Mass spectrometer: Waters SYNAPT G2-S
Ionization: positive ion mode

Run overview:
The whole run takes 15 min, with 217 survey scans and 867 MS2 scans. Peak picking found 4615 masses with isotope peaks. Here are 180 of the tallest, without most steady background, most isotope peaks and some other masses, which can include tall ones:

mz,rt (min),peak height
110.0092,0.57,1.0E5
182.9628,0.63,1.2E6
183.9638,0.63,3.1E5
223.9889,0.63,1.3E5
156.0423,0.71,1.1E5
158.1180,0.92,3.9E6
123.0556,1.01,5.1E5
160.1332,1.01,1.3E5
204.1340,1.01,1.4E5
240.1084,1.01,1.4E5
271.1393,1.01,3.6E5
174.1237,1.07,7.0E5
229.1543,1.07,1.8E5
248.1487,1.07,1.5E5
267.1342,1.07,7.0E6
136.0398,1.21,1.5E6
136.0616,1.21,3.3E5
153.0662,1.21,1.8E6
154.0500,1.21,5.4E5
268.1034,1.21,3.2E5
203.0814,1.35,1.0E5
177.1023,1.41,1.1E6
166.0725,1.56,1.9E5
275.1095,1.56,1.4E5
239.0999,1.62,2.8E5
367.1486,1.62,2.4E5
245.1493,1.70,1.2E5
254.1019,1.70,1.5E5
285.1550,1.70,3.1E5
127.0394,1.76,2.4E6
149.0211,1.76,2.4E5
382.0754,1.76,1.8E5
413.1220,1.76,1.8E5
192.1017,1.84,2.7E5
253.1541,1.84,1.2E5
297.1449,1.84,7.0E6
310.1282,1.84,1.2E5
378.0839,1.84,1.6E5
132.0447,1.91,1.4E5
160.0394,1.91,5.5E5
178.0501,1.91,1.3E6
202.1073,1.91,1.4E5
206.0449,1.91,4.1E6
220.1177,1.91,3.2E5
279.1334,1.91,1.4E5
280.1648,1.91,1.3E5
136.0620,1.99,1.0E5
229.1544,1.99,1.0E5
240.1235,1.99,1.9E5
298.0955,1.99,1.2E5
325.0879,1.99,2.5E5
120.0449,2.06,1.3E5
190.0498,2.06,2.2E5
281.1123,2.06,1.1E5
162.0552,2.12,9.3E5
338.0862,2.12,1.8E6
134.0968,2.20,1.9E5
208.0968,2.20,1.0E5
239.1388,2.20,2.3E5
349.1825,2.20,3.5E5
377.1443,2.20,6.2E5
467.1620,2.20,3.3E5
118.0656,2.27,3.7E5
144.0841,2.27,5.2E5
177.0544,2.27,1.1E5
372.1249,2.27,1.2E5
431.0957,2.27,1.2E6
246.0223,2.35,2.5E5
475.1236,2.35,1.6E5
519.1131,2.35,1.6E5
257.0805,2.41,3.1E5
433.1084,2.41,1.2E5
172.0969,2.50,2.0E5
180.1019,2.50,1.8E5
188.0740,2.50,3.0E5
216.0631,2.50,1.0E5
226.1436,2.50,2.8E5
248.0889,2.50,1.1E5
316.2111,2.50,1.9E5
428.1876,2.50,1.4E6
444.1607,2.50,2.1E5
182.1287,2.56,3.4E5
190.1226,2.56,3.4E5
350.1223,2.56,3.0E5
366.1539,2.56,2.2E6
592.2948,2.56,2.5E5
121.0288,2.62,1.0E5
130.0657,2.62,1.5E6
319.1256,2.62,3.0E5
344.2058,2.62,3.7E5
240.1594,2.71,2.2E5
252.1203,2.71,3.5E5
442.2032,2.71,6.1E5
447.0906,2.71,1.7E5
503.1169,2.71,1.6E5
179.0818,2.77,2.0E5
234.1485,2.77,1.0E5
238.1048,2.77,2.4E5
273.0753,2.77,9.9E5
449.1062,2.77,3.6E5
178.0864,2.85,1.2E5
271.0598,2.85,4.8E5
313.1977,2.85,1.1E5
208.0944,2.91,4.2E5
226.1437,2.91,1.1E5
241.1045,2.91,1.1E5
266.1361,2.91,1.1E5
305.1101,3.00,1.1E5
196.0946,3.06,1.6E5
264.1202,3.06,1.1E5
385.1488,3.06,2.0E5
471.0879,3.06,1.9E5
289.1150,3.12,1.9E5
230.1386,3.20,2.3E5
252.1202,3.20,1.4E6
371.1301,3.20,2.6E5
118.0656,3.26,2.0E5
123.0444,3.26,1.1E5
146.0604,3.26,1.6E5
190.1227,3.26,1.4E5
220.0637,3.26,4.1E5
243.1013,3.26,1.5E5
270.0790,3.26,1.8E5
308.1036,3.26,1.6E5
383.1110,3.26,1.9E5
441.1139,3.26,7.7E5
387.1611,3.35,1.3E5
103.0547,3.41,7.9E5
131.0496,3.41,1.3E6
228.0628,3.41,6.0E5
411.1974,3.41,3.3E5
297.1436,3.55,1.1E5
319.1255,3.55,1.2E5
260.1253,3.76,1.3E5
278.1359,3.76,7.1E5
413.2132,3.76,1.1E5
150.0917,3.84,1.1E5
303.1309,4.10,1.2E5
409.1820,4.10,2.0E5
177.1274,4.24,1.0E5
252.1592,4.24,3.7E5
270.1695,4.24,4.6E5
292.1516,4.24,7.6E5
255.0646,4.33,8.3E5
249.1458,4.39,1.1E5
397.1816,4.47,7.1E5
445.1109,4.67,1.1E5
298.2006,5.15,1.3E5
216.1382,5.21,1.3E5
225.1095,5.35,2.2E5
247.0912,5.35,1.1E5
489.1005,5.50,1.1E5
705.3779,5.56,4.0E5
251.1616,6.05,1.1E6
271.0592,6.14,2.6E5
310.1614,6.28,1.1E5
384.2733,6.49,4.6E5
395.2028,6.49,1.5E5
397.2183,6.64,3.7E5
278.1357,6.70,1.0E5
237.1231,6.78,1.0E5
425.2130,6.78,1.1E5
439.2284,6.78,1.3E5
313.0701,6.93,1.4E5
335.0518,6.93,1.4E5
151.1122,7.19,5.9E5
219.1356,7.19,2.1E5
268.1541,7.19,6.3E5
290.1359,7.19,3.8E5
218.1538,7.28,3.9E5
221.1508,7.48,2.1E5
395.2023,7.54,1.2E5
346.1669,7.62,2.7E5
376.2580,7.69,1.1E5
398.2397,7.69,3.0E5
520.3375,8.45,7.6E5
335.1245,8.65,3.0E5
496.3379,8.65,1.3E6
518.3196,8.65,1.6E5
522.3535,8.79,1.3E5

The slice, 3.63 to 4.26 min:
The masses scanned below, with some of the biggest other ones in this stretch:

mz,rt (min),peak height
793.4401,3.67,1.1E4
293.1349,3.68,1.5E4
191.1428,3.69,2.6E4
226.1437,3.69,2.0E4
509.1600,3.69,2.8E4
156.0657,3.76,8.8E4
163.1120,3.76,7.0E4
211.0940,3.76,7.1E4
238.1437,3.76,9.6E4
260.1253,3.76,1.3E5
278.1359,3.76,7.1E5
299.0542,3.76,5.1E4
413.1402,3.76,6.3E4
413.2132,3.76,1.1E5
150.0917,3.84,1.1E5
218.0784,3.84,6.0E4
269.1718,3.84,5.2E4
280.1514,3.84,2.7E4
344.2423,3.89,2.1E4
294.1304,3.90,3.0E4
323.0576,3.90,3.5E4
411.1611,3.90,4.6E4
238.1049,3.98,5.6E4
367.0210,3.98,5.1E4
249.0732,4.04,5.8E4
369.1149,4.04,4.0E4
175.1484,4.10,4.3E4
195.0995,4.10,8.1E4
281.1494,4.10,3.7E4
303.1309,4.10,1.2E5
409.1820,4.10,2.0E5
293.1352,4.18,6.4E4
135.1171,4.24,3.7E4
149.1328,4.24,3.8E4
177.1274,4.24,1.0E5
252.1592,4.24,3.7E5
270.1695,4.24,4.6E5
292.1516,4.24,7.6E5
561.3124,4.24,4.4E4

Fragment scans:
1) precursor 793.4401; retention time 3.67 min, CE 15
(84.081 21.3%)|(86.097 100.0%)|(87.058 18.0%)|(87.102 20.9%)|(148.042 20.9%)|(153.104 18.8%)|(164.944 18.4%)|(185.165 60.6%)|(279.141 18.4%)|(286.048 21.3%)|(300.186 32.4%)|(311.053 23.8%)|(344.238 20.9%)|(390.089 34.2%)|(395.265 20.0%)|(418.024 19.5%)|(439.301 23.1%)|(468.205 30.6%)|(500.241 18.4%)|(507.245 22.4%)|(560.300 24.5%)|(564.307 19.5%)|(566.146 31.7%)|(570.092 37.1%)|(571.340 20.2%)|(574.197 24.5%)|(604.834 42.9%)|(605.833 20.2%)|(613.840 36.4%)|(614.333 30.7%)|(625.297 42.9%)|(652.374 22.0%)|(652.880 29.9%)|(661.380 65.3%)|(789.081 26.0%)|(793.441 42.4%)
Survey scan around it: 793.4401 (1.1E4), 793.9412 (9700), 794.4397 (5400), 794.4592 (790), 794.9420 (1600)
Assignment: By mass alone: 153.104 C8H13N2O+, 86.097 C5H12N+, 84.081 C5H10N+. Possible markers: 86.097 (leucine or isoleucine immonium), 84.081 (lysine or pipecolate immonium). The spectrum may be mixed.

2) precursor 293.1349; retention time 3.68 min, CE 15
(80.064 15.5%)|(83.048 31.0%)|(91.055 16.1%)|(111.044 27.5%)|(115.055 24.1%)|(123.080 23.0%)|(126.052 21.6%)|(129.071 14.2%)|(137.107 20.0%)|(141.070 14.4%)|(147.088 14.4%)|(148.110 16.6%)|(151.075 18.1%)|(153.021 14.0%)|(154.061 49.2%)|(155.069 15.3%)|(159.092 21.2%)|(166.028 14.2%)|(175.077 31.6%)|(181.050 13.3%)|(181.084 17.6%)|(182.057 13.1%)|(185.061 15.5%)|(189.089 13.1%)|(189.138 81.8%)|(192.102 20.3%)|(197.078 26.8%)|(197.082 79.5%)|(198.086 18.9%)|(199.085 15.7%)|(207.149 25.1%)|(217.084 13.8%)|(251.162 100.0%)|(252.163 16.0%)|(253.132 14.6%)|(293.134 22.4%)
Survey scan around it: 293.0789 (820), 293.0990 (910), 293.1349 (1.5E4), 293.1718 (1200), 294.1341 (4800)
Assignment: By mass alone: 141.070 C11H9+, 137.107 C8H13N2+, 129.071 C10H9+, 115.055 C9H7+.

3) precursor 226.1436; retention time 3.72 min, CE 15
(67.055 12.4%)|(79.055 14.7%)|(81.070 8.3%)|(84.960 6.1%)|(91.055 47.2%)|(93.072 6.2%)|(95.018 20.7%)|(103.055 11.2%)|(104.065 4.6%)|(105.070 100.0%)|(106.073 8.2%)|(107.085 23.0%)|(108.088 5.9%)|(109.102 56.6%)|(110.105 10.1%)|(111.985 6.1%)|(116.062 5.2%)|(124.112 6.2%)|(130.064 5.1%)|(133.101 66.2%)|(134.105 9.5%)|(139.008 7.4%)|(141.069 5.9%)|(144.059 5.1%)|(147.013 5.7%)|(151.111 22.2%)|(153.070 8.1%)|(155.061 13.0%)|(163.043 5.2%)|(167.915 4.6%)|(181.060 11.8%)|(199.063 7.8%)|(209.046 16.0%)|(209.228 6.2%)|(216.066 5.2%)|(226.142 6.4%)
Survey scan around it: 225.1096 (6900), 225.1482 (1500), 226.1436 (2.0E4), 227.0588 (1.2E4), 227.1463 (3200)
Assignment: Precursor loses C2H5NO2 to 151.111. Best ion formula, uncertain: C12H20NO3+. (p = 0.84)

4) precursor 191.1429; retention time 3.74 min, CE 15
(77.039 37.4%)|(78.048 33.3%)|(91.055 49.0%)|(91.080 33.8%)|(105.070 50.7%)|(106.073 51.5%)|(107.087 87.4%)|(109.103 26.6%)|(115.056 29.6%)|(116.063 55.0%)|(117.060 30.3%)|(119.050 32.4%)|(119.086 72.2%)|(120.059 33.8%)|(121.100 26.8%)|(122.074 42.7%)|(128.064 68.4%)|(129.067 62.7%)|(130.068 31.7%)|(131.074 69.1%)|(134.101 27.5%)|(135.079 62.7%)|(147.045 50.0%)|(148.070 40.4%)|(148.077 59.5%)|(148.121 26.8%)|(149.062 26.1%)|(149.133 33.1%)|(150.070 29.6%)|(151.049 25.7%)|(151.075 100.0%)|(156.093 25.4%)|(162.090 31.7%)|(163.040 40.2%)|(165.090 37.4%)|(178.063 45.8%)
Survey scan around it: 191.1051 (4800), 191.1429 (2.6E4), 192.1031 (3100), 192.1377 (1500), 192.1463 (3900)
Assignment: Precursor loses C2H2O to 149.133, C4H8 to 135.079. Assigned product ions: 135.079 C9H11O+, 119.086 C9H11+, 107.087 C8H11+, 105.070 C8H9+, 91.055 C7H7+, 77.039 C6H5+. Best ion formula, uncertain: C13H19O+. Some main peaks are unassigned, so the spectrum may be mixed.

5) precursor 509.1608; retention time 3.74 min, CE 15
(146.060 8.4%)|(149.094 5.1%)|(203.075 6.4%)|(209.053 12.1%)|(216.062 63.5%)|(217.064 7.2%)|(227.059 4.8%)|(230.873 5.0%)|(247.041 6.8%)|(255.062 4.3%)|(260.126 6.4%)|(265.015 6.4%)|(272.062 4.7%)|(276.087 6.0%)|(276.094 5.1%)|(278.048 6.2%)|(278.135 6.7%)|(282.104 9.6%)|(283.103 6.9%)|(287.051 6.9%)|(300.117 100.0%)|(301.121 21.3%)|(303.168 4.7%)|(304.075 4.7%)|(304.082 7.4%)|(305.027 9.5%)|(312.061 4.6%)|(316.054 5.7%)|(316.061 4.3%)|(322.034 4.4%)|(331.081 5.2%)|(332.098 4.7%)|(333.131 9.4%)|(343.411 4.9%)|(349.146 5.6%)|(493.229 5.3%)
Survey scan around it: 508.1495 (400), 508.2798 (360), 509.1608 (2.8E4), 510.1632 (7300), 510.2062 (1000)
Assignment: Candidate ion formulas, none certain: C19H29N2O14+ 0.31.

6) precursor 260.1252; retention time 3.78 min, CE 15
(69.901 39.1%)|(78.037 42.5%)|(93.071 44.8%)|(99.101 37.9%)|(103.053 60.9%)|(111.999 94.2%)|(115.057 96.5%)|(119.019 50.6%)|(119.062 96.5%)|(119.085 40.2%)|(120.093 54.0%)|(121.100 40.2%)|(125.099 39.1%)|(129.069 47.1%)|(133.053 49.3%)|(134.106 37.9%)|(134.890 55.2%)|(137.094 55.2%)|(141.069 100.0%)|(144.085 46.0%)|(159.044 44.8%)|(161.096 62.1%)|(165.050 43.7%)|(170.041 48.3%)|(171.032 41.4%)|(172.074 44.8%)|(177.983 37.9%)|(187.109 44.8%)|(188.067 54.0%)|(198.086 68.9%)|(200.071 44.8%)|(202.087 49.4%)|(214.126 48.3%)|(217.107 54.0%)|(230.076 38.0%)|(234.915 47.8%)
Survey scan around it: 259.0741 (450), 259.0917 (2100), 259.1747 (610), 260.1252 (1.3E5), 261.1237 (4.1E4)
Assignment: The ion is C13H19NNaO3+. This ion alone may not settle the call. Some main peaks are unassigned, so the spectrum may be mixed.

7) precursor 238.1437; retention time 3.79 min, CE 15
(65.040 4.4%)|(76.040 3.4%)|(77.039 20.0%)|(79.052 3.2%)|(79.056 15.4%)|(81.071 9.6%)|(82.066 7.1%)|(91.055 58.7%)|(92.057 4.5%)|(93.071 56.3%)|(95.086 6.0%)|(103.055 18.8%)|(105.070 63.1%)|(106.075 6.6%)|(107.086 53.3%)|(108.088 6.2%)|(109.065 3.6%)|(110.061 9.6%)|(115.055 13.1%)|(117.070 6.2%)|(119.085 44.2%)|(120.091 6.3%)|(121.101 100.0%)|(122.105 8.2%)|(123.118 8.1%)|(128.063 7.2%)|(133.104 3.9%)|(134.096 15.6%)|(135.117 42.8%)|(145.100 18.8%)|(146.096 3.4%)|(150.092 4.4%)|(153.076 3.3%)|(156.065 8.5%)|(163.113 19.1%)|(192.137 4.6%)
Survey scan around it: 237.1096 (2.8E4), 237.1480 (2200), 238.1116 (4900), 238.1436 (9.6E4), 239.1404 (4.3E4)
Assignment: Assigned ions: 121.101 C9H13+, 105.070 C8H9+, 91.055 C7H7+. The ion is C13H20NO3+. (p = 0.99) Class: Carboxylic acids and derivatives.

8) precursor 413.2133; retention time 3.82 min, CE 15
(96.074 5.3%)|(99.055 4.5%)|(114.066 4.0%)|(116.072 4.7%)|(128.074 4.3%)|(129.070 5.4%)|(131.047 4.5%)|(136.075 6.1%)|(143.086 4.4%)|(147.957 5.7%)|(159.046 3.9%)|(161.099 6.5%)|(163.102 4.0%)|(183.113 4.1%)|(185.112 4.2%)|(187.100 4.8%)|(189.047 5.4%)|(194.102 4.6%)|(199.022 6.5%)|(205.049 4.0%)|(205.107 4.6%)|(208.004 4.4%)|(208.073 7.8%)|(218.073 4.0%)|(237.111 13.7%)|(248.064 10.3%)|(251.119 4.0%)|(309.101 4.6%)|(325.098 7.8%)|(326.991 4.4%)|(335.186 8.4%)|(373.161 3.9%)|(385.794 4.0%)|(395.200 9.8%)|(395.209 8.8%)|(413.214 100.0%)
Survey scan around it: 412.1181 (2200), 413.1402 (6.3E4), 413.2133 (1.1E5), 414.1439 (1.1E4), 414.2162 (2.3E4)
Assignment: Precursor loses H2O to 395.200. By mass alone: 143.086 C11H11+.

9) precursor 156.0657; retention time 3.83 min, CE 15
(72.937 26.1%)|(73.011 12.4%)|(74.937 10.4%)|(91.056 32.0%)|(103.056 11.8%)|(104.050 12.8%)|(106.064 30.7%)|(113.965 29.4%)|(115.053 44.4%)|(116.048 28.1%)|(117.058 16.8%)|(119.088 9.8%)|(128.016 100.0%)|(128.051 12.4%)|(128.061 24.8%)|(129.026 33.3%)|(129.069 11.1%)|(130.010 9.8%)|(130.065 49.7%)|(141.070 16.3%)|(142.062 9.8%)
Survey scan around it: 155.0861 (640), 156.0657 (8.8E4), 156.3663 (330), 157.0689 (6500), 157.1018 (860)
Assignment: The ion is C7H10NO3+. Possibly formed in the source. Some main peaks are unassigned, so the spectrum may be mixed.

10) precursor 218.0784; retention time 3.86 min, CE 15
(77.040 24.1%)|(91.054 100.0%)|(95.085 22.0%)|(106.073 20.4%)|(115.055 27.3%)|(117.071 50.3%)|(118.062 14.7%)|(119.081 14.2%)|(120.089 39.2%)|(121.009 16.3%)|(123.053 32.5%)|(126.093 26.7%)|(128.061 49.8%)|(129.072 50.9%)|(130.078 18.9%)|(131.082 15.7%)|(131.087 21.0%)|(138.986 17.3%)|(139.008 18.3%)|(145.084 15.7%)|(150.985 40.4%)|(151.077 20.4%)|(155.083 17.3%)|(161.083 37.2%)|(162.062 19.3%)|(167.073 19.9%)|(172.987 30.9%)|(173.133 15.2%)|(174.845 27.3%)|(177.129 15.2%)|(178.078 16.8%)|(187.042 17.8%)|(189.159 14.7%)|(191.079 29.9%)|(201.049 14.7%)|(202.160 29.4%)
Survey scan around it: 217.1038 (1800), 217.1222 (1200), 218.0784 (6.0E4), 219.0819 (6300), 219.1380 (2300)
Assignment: Best ion formula, uncertain: C10H13NNaO3+. This ion alone may not settle the call. Some main peaks are unassigned, so the spectrum may be mixed.

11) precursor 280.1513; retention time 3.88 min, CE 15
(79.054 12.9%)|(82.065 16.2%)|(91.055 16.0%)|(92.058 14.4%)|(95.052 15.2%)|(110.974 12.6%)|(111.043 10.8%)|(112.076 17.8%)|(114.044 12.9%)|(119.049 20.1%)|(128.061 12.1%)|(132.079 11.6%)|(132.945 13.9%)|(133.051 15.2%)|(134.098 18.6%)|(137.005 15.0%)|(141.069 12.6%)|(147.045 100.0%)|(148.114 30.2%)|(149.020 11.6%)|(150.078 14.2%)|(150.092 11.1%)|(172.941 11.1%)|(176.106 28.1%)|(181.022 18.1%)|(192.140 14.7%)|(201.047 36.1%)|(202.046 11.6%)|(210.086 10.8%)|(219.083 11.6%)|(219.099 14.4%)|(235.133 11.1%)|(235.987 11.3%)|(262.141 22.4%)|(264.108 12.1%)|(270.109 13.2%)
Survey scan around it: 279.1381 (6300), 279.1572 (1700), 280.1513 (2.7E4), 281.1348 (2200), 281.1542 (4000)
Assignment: Precursor loses H2O to 262.141. By mass alone: 91.055 C7H7+, 82.065 C5H8N+, 79.054 C6H7+. Possible markers: 91.055 (benzyl or tropylium).

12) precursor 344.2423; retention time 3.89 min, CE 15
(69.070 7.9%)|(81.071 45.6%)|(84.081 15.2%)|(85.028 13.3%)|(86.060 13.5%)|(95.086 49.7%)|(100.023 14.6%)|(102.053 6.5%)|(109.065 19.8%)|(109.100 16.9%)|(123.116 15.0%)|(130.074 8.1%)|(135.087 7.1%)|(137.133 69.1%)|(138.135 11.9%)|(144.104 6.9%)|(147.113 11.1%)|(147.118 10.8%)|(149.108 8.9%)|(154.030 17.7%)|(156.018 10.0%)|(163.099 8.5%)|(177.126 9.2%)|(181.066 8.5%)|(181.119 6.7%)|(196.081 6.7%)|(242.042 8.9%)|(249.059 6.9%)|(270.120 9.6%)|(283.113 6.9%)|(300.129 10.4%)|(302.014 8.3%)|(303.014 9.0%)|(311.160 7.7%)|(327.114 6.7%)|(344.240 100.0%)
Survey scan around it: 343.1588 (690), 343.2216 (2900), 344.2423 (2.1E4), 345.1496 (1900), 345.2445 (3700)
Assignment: By mass alone: 137.133 C10H17+, 95.086 C7H11+, 86.060 C4H8NO+, 84.081 C5H10N+, 81.071 C6H9+. Possible markers: 84.081 (lysine or pipecolate immonium).

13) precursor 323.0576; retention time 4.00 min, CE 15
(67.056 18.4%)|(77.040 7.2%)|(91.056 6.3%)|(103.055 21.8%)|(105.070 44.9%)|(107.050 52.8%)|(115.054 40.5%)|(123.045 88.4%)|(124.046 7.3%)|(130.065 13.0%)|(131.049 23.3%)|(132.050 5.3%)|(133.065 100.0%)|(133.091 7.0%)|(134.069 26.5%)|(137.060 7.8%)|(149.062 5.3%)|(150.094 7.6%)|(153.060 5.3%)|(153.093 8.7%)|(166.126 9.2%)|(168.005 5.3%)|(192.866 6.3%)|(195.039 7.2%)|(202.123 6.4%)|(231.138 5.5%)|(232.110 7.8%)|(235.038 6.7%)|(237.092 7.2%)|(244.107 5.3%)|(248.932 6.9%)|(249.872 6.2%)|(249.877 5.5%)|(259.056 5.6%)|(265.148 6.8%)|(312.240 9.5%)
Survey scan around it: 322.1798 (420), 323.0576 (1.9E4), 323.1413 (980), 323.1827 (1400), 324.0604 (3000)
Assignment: Fragments: 133.065 C9H9O+, 123.045 C7H7O2+. Ion C15H15O6S+, likely [M+H]+ of C15H14O6S; structure open. (p = 0.77).
Structure candidates for C15H14O6S [M+H]+, most likely first: 0.25 O=S(=O)(O)Oc1ccc(C2COc3cc(O)ccc3C2)cc1; 0.75 not listed

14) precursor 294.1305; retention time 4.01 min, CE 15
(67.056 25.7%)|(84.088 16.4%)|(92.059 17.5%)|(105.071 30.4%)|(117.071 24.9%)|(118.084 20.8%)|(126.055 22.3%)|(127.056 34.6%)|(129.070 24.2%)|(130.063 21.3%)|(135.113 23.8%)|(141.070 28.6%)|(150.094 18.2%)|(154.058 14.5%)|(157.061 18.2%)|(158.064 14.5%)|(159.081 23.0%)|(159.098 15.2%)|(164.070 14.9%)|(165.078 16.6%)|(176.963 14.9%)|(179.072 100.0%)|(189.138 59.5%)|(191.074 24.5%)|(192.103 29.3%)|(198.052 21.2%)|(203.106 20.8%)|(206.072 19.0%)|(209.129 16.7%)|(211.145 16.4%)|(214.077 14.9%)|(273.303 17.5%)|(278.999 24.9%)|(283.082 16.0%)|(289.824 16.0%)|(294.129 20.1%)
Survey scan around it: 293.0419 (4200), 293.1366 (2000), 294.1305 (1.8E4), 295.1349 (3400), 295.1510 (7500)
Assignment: By mass alone: 141.070 C11H9+, 129.070 C10H9+, 117.071 C9H9+, 105.071 C8H9+, 67.056 C5H7+.

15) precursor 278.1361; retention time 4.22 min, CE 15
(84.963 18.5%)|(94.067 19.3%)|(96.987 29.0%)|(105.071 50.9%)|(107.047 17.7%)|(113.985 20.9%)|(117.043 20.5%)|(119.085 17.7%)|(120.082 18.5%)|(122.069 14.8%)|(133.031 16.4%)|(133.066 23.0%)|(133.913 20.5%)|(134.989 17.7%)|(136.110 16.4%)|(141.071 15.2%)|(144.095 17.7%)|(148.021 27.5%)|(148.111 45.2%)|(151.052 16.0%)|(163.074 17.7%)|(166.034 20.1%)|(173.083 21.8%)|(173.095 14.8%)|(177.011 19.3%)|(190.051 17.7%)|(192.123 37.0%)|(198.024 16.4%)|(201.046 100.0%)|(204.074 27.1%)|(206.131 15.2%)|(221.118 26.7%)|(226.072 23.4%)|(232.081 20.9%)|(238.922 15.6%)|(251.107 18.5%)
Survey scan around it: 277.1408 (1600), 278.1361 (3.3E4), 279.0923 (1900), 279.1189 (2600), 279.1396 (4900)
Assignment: By mass alone: 120.082 C8H10N+, 105.071 C8H9+. Possible markers: 120.082 (phenylalanine immonium).

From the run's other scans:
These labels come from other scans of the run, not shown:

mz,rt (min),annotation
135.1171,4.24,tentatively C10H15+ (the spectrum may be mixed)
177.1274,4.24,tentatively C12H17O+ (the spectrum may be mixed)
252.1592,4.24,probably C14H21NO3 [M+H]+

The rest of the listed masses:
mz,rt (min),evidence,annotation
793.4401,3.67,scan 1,unknown
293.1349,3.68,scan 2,unknown
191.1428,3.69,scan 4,tentatively C13H19O+ (the spectrum may be mixed)
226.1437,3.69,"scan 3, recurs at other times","tentatively C12H20NO3+ (perhaps background, or a peak's tail)"
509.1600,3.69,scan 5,unknown
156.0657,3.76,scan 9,probably C7H10NO3+ (the spectrum may be mixed)
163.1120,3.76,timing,probably an in-source fragment of the molecule that gives 238.1437 (C13H20NO3+)
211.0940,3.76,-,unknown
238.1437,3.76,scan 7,C13H20NO3+
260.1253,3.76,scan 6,probably C13H19NNaO3+ (the spectrum may be mixed)
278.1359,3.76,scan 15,unknown
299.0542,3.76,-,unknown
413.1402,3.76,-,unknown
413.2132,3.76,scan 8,unknown
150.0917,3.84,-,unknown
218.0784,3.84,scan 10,tentatively C10H13NNaO3+ (the spectrum may be mixed)
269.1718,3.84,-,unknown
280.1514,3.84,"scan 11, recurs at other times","unknown (perhaps background, or a peak's tail)"
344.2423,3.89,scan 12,unknown
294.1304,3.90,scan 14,unknown
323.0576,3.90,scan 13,probably C15H14O6S [M+H]+
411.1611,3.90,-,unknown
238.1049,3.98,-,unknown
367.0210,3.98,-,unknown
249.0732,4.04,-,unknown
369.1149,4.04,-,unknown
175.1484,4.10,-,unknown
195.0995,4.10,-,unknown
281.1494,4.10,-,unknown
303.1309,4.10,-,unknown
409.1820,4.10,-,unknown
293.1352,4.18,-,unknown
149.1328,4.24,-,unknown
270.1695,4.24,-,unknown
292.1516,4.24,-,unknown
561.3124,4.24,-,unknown